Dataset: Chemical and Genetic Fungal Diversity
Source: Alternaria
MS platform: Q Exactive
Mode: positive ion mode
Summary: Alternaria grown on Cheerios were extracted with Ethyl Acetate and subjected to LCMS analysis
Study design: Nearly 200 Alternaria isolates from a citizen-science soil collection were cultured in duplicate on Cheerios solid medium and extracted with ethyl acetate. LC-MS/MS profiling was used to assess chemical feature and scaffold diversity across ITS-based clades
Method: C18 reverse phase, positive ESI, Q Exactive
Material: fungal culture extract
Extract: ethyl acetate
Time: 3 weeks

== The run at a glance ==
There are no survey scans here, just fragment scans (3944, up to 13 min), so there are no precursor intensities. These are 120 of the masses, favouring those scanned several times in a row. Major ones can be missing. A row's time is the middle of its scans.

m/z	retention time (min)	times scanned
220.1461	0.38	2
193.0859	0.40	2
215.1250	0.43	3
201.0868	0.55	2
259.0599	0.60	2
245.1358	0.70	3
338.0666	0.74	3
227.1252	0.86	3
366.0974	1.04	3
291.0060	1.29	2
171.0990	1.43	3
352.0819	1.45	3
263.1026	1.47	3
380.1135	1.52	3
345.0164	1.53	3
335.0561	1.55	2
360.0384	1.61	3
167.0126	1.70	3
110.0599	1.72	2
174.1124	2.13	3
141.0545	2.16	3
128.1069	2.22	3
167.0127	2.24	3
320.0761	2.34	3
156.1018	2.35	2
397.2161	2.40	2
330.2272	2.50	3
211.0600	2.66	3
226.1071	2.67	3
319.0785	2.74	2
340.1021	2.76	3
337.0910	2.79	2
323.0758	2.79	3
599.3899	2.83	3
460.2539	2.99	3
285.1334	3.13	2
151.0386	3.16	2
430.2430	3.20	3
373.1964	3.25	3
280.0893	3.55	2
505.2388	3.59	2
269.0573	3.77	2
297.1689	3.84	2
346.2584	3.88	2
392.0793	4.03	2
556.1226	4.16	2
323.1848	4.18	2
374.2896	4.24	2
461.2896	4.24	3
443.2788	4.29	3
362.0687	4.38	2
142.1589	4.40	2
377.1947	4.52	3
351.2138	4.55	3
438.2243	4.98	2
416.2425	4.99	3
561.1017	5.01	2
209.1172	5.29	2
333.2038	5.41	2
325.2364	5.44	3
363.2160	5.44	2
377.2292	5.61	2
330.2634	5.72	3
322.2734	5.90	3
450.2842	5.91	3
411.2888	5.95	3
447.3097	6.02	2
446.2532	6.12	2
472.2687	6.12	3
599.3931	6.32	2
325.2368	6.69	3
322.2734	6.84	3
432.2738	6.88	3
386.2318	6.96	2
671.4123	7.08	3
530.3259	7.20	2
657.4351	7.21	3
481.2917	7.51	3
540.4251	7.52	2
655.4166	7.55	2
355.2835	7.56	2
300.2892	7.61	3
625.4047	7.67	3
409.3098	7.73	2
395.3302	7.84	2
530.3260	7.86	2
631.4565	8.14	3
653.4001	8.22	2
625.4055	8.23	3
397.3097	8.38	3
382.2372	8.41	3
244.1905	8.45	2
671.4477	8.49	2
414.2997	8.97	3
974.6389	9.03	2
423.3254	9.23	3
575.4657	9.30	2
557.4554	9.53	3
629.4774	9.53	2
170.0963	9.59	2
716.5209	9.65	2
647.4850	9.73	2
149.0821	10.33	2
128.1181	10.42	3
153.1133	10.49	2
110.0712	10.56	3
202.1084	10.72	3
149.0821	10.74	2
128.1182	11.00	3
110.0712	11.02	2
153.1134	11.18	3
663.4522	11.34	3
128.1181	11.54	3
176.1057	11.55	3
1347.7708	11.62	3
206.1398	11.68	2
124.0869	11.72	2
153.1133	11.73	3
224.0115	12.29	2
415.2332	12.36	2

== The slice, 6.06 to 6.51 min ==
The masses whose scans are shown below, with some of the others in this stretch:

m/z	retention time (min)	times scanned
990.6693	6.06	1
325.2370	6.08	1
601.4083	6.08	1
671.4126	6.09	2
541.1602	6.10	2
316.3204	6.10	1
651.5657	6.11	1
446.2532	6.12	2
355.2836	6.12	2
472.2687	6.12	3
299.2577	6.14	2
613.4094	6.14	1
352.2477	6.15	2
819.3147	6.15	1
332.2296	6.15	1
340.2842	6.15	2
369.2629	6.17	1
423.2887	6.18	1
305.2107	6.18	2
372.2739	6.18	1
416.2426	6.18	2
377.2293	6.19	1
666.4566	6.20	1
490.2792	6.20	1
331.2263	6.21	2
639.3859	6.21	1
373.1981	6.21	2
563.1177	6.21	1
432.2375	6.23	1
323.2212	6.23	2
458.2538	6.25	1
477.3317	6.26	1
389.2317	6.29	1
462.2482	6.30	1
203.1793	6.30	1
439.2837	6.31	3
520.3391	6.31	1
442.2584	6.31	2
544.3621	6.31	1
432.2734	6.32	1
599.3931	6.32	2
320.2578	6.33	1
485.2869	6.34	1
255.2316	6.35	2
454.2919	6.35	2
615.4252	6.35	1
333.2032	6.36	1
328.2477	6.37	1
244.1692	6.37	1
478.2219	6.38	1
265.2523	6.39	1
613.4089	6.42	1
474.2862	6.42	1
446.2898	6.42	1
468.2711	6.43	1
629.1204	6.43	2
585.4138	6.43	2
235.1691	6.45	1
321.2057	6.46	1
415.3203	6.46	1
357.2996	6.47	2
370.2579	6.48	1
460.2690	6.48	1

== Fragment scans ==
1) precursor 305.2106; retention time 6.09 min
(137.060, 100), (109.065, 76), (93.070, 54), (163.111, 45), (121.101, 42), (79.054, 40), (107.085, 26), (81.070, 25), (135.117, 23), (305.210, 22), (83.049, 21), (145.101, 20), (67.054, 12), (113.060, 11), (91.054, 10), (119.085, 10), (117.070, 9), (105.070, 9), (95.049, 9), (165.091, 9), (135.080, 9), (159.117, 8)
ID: Ion formula C19H29O3+; adduct and structure open.
Assigned peaks:
67.054 = C5H7+
79.054 = C6H7+
81.070 = C6H9+
83.049 = C5H7O+
91.054 = C7H7+
93.070 = C7H9+
95.049 = C6H7O+
105.070 = C8H9+
107.085 = C8H11+
109.065 = C7H9O+
113.060 = C6H9O2+
117.070 = C9H9+
119.085 = C9H11+
135.080 = C9H11O+
135.117 = C10H15+
137.060 = C8H9O2+
145.101 = C11H13+
159.117 = C12H15+
163.111 = C11H15O+
165.091 = C10H13O2+
305.210 = C19H29O3+ precursor

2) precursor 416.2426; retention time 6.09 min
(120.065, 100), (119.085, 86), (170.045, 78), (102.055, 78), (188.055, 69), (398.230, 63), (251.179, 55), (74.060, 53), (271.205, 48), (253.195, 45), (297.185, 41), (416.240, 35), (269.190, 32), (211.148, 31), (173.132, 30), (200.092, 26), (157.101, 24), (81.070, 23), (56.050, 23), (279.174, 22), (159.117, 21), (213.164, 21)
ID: Ion C24H34NO5+, likely [M+H]+ of C24H33NO5; structure open.
Assigned peaks:
56.050 = C3H6N+
74.060 = C3H8NO+
81.070 = C6H9+
102.055 = C4H8NO2+
119.085 = C9H11+
120.065 = C4H10NO3+
157.101 = C12H13+
159.117 = C12H15+
170.045 = C7H8NO4+
173.132 = C13H17+
188.055 = C7H10NO5+
200.092 = C9H14NO4+
211.148 = C16H19+
213.164 = C16H21+
251.179 = C19H23+
253.195 = C19H25+
269.190 = C19H25O+
271.205 = C19H27O+
279.174 = C20H23O+
297.185 = C20H25O2+
416.240 = C24H34NO5+ precursor

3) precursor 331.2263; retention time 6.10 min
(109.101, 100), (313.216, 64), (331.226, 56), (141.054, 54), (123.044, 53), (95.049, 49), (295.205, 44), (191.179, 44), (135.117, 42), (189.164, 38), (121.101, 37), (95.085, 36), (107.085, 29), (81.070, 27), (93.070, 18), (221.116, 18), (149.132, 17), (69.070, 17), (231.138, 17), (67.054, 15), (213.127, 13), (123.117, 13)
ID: Ion C21H31O3+, likely [M+H]+ of C21H30O3; structure open.
Assigned peaks:
67.054 = C5H7+
69.070 = C5H9+
81.070 = C6H9+
93.070 = C7H9+
95.049 = C6H7O+
95.085 = C7H11+
107.085 = C8H11+
109.101 = C8H13+
123.044 = C7H7O2+
123.117 = C9H15+
135.117 = C10H15+
141.054 = C7H9O3+
149.132 = C11H17+
189.164 = C14H21+
191.179 = C14H23+
213.127 = C15H17O+
221.116 = C13H17O3+
231.138 = C15H19O2+
295.205 = C21H27O+
313.216 = C21H29O2+
331.226 = C21H31O3+ precursor

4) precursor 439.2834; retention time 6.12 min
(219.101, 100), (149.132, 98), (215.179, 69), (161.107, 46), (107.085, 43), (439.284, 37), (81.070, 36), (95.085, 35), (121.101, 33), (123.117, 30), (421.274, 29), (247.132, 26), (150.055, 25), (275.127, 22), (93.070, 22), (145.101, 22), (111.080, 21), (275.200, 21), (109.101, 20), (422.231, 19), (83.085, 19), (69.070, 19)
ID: Precursor ion composition C28H39O4+; no structure assigned.
Assigned peaks:
69.070 = C5H9+
81.070 = C6H9+
83.085 = C6H11+
93.070 = C7H9+
95.085 = C7H11+
107.085 = C8H11+
109.101 = C8H13+
111.080 = C7H11O+
123.117 = C9H15+
145.101 = C11H13+
149.132 = C11H17+
215.179 = C16H23+
219.101 = C13H15O3+
247.132 = C15H19O3+
275.127 = C16H19O4+
275.200 = C18H27O2+
421.274 = C28H37O3+
439.284 = C28H39O4+ precursor

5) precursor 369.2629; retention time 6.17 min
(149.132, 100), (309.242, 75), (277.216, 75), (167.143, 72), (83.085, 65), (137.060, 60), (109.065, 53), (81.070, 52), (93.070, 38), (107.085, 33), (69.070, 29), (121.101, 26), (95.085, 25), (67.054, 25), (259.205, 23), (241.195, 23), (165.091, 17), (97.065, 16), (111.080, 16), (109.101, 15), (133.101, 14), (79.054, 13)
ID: Ion formula C21H37O5+; adduct and structure open.
Assigned peaks:
67.054 = C5H7+
69.070 = C5H9+
79.054 = C6H7+
81.070 = C6H9+
83.085 = C6H11+
93.070 = C7H9+
95.085 = C7H11+
97.065 = C6H9O+
107.085 = C8H11+
109.065 = C7H9O+
109.101 = C8H13+
111.080 = C7H11O+
133.101 = C10H13+
137.060 = C8H9O2+
149.132 = C11H17+
165.091 = C10H13O2+
167.143 = C11H19O+
241.195 = C18H25+
259.205 = C18H27O+
277.216 = C18H29O2+
309.242 = C19H33O3+

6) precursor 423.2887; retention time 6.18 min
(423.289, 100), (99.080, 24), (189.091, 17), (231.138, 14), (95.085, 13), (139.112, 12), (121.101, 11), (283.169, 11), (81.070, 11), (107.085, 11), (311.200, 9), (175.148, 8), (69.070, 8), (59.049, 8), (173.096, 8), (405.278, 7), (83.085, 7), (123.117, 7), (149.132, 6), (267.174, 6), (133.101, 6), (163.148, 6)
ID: Best ion formula, uncertain: C28H39O3+.
Assigned peaks:
59.049 = C3H7O+
69.070 = C5H9+
81.070 = C6H9+
83.085 = C6H11+
95.085 = C7H11+
99.080 = C6H11O+
107.085 = C8H11+
123.117 = C9H15+
133.101 = C10H13+
139.112 = C9H15O+
149.132 = C11H17+
163.148 = C12H19+
173.096 = C12H13O+
175.148 = C13H19+
189.091 = C12H13O2+
231.138 = C15H19O2+
267.174 = C19H23O+
283.169 = C19H23O2+
311.200 = C21H27O2+
405.278 = C28H37O2+
423.289 = C28H39O3+ precursor

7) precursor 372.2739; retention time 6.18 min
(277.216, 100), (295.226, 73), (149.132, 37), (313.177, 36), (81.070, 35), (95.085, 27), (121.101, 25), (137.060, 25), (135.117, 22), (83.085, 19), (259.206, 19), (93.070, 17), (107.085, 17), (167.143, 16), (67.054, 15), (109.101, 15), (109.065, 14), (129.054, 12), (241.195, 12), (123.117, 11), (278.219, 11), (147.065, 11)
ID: Ion C20H38NO5+, likely [M+NH4]+ of C20H34O5; structure open.
Assigned peaks:
67.054 = C5H7+
81.070 = C6H9+
83.085 = C6H11+
93.070 = C7H9+
95.085 = C7H11+
107.085 = C8H11+
109.065 = C7H9O+
109.101 = C8H13+
123.117 = C9H15+
129.054 = C6H9O3+
135.117 = C10H15+
137.060 = C8H9O2+
147.065 = C6H11O4+
149.132 = C11H17+
167.143 = C11H19O+
241.195 = C18H25+
259.206 = C18H27O+
277.216 = C18H29O2+
295.226 = C18H31O3+

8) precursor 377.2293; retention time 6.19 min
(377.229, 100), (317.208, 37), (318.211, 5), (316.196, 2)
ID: Appears at about the same time as scan 7, and together they fit one molecule, C20H34O5, as [M+NH4]+ there and [M+Na]+ here. So this ion is probably C20H34NaO5+.
Assigned peaks:
317.208 = C18H30NaO3+
377.229 = C20H34NaO5+ precursor

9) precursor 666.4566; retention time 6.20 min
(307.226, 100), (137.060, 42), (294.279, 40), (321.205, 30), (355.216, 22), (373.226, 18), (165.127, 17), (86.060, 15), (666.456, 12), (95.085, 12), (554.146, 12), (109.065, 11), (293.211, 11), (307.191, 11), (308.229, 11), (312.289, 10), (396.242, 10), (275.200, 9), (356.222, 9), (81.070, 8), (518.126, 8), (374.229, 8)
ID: Best ion formula, uncertain: C37H64NO9+.
Assigned peaks:
81.070 = C6H9+
86.060 = C4H8NO+
95.085 = C7H11+
109.065 = C7H9O+
137.060 = C8H9O2+
165.127 = C11H17O+
275.200 = C18H27O2+
293.211 = C18H29O3+
294.279 = C19H36NO+
307.191 = C18H27O4+
307.226 = C19H31O3+
312.289 = C19H38NO2+
321.205 = C19H29O4+
666.456 = C37H64NO9+ precursor

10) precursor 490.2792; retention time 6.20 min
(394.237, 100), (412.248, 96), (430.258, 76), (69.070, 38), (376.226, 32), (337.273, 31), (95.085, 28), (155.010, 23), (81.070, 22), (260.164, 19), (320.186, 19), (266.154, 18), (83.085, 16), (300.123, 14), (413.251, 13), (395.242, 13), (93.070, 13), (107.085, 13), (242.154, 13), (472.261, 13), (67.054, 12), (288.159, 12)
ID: Ion formula C27H40NO7+; adduct and structure open.
Assigned peaks:
67.054 = C5H7+
69.070 = C5H9+
81.070 = C6H9+
83.085 = C6H11+
93.070 = C7H9+
95.085 = C7H11+
107.085 = C8H11+
242.154 = C16H20NO+
260.164 = C16H22NO2+
266.154 = C18H20NO+
288.159 = C17H22NO3+
300.123 = C17H18NO4+
320.186 = C18H26NO4+
337.273 = C21H37O3+
376.226 = C25H30NO2+
394.237 = C25H32NO3+
412.248 = C25H34NO4+
430.258 = C25H36NO5+

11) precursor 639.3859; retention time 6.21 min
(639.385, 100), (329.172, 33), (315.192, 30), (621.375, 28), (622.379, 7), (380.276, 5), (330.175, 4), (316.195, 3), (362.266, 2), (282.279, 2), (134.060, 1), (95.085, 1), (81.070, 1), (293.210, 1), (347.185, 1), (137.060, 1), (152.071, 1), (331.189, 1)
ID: Ion C36H56NaO8+, likely [M+Na]+ of C36H56O8; structure open.
Assigned peaks:
315.192 = C18H28NaO3+
329.172 = C18H26NaO4+
621.375 = C36H54NaO7+
639.385 = C36H56NaO8+ precursor

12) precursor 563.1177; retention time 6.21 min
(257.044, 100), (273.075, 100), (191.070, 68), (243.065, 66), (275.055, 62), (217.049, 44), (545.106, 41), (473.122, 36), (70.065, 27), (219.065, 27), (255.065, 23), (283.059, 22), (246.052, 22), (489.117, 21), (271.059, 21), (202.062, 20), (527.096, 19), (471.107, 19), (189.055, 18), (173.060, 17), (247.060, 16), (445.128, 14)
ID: Best formula C29H22O12 as [M+H]+; not identified further.
Assigned peaks:
173.060 = C11H9O2+
189.055 = C11H9O3+
191.070 = C11H11O3+
202.062 = C12H10O3+•
217.049 = C12H9O4+
219.065 = C12H11O4+
243.065 = C14H11O4+
246.052 = C13H10O5+•
247.060 = C13H11O5+
255.065 = C15H11O4+
257.044 = C14H9O5+
271.059 = C15H11O5+
273.075 = C15H13O5+
275.055 = C14H11O6+
283.059 = C16H11O5+
445.128 = C26H21O7+
471.107 = C27H19O8+
473.122 = C27H21O8+
489.117 = C27H21O9+
527.096 = C29H19O10+
545.106 = C29H21O11+

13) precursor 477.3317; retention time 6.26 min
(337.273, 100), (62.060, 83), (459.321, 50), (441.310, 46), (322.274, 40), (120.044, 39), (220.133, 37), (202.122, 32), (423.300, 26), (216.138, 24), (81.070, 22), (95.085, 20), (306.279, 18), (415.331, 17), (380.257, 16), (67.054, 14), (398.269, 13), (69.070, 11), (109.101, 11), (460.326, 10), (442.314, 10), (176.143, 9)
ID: Ion formula C27H45N2O5+; adduct and structure open.
Assigned peaks:
62.060 = C2H8NO+
67.054 = C5H7+
69.070 = C5H9+
81.070 = C6H9+
95.085 = C7H11+
109.101 = C8H13+
120.044 = C7H6NO+
176.143 = C12H18N+
202.122 = C13H16NO+
216.138 = C14H18NO+
220.133 = C13H18NO2+
306.279 = C20H36NO+
322.274 = C20H36NO2+
337.273 = C21H37O3+
380.257 = C25H34NO2+
398.269 = C25H36NO3+
415.331 = C26H43N2O2+
423.300 = C27H39N2O2+
441.310 = C27H41N2O3+
459.321 = C27H43N2O4+

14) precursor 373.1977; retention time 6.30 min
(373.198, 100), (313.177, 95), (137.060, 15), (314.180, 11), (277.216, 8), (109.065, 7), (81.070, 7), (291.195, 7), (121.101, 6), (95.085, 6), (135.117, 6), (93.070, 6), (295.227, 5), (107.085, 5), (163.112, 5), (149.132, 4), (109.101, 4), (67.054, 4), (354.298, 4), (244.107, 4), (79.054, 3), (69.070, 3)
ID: Ion C20H30NaO5+, likely [M+Na]+ of C20H30O5; structure open.
Assigned peaks:
67.054 = C5H7+
81.070 = C6H9+
93.070 = C7H9+
95.085 = C7H11+
107.085 = C8H11+
109.065 = C7H9O+
109.101 = C8H13+
135.117 = C10H15+
137.060 = C8H9O2+
149.132 = C11H17+
163.112 = C11H15O+
277.216 = C18H29O2+
291.195 = C18H27O3+
313.177 = C18H26NaO3+
373.198 = C20H30NaO5+ precursor

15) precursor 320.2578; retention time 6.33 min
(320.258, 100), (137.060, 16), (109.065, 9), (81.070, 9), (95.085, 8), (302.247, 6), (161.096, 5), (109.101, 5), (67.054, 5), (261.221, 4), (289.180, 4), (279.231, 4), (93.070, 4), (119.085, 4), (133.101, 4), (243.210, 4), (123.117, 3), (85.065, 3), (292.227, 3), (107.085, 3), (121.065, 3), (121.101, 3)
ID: Ion formula C20H34NO2+; adduct and structure open.
Assigned peaks:
67.054 = C5H7+
81.070 = C6H9+
85.065 = C5H9O+
93.070 = C7H9+
95.085 = C7H11+
107.085 = C8H11+
109.065 = C7H9O+
109.101 = C8H13+
119.085 = C9H11+
121.065 = C8H9O+
123.117 = C9H15+
133.101 = C10H13+
137.060 = C8H9O2+
161.096 = C11H13O+
243.210 = C18H27+
261.221 = C18H29O+
279.231 = C18H31O2+
292.227 = C18H30NO2+
302.247 = C20H32NO+
320.258 = C20H34NO2+ precursor

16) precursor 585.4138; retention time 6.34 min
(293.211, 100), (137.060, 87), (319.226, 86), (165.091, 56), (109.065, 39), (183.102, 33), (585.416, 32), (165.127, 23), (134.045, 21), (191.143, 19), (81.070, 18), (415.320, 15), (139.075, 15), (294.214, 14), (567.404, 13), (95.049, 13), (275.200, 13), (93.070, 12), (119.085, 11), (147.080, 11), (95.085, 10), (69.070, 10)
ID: Ion formula C36H57O6+; adduct and structure open.
Assigned peaks:
69.070 = C5H9+
81.070 = C6H9+
93.070 = C7H9+
95.049 = C6H7O+
95.085 = C7H11+
109.065 = C7H9O+
119.085 = C9H11+
137.060 = C8H9O2+
139.075 = C8H11O2+
147.080 = C10H11O+
165.091 = C10H13O2+
165.127 = C11H17O+
183.102 = C10H15O3+
191.143 = C13H19O+
275.200 = C18H27O2+
293.211 = C18H29O3+
319.226 = C20H31O3+
415.320 = C27H43O3+
567.404 = C36H55O5+
585.416 = C36H57O6+ precursor

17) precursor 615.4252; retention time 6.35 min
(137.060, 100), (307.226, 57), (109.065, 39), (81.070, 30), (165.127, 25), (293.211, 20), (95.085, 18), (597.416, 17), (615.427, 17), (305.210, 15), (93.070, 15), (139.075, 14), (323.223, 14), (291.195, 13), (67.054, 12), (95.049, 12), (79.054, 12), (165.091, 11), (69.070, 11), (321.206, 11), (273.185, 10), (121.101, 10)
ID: Ion formula C37H59O7+; adduct and structure open.
Assigned peaks:
67.054 = C5H7+
69.070 = C5H9+
79.054 = C6H7+
81.070 = C6H9+
93.070 = C7H9+
95.049 = C6H7O+
95.085 = C7H11+
109.065 = C7H9O+
137.060 = C8H9O2+
139.075 = C8H11O2+
165.091 = C10H13O2+
165.127 = C11H17O+
273.185 = C18H25O2+
291.195 = C18H27O3+
293.211 = C18H29O3+
305.210 = C19H29O3+
307.226 = C19H31O3+
321.206 = C19H29O4+
323.223 = C19H31O4+
597.416 = C37H57O6+
615.427 = C37H59O7+ precursor

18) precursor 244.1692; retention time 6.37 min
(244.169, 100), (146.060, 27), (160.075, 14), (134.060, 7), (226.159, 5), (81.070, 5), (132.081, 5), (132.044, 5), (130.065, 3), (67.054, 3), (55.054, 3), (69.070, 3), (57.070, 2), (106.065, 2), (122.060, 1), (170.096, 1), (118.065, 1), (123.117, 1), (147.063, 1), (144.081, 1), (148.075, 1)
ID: Ion formula C16H22NO+; adduct and structure open.
Assigned peaks:
55.054 = C4H7+
57.070 = C4H9+
67.054 = C5H7+
69.070 = C5H9+
81.070 = C6H9+
106.065 = C7H8N+
118.065 = C8H8N+
122.060 = C7H8NO+
130.065 = C9H8N+
132.044 = C8H6NO+
132.081 = C9H10N+
134.060 = C8H8NO+
146.060 = C9H8NO+
160.075 = C10H10NO+
170.096 = C12H12N+
226.159 = C16H20N+
244.169 = C16H22NO+ precursor

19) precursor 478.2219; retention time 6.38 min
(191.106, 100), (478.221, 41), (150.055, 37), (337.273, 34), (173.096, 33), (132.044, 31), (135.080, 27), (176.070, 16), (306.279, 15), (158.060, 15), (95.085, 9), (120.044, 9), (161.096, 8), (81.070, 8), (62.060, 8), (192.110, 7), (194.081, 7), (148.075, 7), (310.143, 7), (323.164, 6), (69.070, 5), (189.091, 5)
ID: Ion C28H32NO6+, likely [M+H]+ of C28H31NO6; structure open. Likely class: Benzene and substituted derivatives.
Candidates for C28H31NO6 [M+H]+, with the chance of each:
CC(C)(c1ccc(OCC(O)CNc2ccccc2C(=O)O)cc1)c1ccc(OCC2CO2)cc1 (in silico) (0.22)
none of these (0.78)
Assigned peaks:
62.060 = C2H8NO+
69.070 = C5H9+
81.070 = C6H9+
95.085 = C7H11+
120.044 = C7H6NO+
132.044 = C8H6NO+
135.080 = C9H11O+
148.075 = C9H10NO+
150.055 = C8H8NO2+
158.060 = C10H8NO+
161.096 = C11H13O+
173.096 = C12H13O+
176.070 = C10H10NO2+
189.091 = C12H13O2+
191.106 = C12H15O2+
194.081 = C10H12NO3+
310.143 = C19H20NO3+
323.164 = C21H23O3+
478.221 = C28H32NO6+ precursor

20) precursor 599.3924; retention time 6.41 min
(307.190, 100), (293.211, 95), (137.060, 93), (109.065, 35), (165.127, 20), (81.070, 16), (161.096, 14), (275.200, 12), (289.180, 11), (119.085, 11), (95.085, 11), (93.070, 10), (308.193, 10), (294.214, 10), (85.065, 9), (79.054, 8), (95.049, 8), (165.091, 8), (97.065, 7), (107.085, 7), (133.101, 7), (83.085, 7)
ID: Ion formula C36H55O7+; adduct and structure open.
Assigned peaks:
79.054 = C6H7+
81.070 = C6H9+
83.085 = C6H11+
85.065 = C5H9O+
93.070 = C7H9+
95.049 = C6H7O+
95.085 = C7H11+
97.065 = C6H9O+
107.085 = C8H11+
109.065 = C7H9O+
119.085 = C9H11+
133.101 = C10H13+
137.060 = C8H9O2+
161.096 = C11H13O+
165.091 = C10H13O2+
165.127 = C11H17O+
275.200 = C18H27O2+
289.180 = C18H25O3+
293.211 = C18H29O3+
307.190 = C18H27O4+

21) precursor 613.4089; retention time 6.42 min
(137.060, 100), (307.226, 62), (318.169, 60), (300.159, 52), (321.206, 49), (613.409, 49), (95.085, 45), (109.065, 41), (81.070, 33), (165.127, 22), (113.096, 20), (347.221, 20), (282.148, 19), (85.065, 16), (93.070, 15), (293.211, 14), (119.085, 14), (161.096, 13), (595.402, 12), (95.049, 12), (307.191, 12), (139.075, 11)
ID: Ion formula C37H57O7+; adduct and structure open.
Assigned peaks:
81.070 = C6H9+
85.065 = C5H9O+
93.070 = C7H9+
95.049 = C6H7O+
95.085 = C7H11+
109.065 = C7H9O+
113.096 = C7H13O+
119.085 = C9H11+
137.060 = C8H9O2+
139.075 = C8H11O2+
161.096 = C11H13O+
165.127 = C11H17O+
293.211 = C18H29O3+
307.226 = C19H31O3+
321.206 = C19H29O4+
347.221 = C21H31O4+
613.409 = C37H57O7+ precursor

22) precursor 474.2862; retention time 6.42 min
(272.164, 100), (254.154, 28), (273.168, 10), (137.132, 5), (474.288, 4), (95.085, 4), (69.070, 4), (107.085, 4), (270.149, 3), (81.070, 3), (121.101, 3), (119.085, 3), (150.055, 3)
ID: Unassigned.

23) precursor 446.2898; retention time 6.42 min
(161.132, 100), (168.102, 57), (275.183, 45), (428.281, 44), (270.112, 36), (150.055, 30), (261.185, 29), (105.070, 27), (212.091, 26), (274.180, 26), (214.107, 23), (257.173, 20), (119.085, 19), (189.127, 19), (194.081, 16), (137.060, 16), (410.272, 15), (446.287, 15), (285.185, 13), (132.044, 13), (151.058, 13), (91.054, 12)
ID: Ion C26H40NO5+, likely [M+H]+ of C26H39NO5; structure open.
Assigned peaks:
91.054 = C7H7+
105.070 = C8H9+
119.085 = C9H11+
132.044 = C8H6NO+
137.060 = C8H9O2+
150.055 = C8H8NO2+
161.132 = C12H17+
168.102 = C9H14NO2+
189.127 = C13H17O+
194.081 = C10H12NO3+
212.091 = C10H14NO4+
214.107 = C10H16NO4+
261.185 = C17H25O2+
274.180 = C17H24NO2+
285.185 = C19H25O2+
446.287 = C26H40NO5+ precursor

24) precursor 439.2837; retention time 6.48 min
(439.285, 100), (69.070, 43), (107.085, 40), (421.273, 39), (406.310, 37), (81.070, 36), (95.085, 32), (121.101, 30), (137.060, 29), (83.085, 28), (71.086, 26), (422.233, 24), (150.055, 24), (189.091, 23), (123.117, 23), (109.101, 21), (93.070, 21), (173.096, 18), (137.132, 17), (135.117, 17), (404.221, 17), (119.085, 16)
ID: Ion formula C28H39O4+; adduct and structure open.
Assigned peaks:
69.070 = C5H9+
71.086 = C5H11+
81.070 = C6H9+
83.085 = C6H11+
93.070 = C7H9+
95.085 = C7H11+
107.085 = C8H11+
109.101 = C8H13+
119.085 = C9H11+
123.117 = C9H15+
135.117 = C10H15+
137.060 = C8H9O2+
137.132 = C10H17+
173.096 = C12H13O+
189.091 = C12H13O2+
421.273 = C28H37O3+
439.285 = C28H39O4+ precursor

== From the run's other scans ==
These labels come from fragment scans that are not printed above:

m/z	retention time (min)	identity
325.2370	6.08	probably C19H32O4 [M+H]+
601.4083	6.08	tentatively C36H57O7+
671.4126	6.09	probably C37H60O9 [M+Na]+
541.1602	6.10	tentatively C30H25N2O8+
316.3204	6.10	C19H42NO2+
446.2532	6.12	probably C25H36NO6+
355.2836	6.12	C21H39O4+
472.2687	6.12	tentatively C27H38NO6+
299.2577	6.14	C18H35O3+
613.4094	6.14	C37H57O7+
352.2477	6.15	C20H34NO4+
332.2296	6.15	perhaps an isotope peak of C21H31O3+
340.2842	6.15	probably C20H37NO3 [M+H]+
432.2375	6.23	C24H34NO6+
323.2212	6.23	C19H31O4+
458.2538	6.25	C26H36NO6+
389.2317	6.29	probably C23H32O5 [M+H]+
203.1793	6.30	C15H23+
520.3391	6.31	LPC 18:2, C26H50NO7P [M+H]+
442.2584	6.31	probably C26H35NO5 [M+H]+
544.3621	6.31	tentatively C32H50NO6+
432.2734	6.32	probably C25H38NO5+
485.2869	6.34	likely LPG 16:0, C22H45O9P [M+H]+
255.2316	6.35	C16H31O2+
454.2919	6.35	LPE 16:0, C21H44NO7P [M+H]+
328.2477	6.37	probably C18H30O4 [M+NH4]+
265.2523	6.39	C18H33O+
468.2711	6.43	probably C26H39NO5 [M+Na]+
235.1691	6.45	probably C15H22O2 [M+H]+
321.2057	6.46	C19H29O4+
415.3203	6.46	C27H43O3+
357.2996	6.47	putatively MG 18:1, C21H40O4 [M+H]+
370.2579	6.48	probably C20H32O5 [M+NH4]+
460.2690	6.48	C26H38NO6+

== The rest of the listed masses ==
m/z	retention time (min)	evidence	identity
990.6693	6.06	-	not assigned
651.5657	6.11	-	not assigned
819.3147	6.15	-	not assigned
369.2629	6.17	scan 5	C21H37O5+
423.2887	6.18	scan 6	tentatively C28H39O3+
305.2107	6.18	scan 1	C19H29O3+
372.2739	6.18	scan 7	probably C20H34O5 [M+NH4]+
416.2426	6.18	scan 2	probably C24H33NO5 [M+H]+
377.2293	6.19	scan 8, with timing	probably [M+Na]+ of the molecule that gives 372.2739 (C20H34O5)
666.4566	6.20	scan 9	tentatively C37H64NO9+
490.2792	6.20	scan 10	C27H40NO7+
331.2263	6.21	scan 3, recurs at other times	probably C21H30O3 [M+H]+ (perhaps background, or a peak's tail)
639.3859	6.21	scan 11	probably C36H56O8 [M+Na]+
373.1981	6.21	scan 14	probably C20H30O5 [M+Na]+
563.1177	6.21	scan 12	probably C29H22O12 [M+H]+
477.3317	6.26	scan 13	C27H45N2O5+
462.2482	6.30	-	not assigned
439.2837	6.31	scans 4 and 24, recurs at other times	C28H39O4+ (perhaps background, or a peak's tail)
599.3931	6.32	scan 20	C36H55O7+
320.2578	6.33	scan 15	C20H34NO2+
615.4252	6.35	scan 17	C37H59O7+
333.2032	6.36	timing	probably [M+Na]+ of the molecule that gives 328.2477 (C18H30O4)
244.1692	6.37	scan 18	C16H22NO+
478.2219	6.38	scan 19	probably C28H31NO6 [M+H]+
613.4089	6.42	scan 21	C37H57O7+
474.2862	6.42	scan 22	not assigned
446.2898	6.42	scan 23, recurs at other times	probably C26H39NO5 [M+H]+ (perhaps background, or a peak's tail)
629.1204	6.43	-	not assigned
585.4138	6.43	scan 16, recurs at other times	C36H57O6+ (perhaps background, or a peak's tail)

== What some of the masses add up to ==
- At 6.18 min, 2 masses probably come from one molecule, C20H34O5: 372.2739 [M+NH4]+ and 377.2293 [M+Na]+.
- At 6.37 min, 2 masses probably come from one molecule, C18H30O4: 328.2477 [M+NH4]+ and 333.2032 [M+Na]+.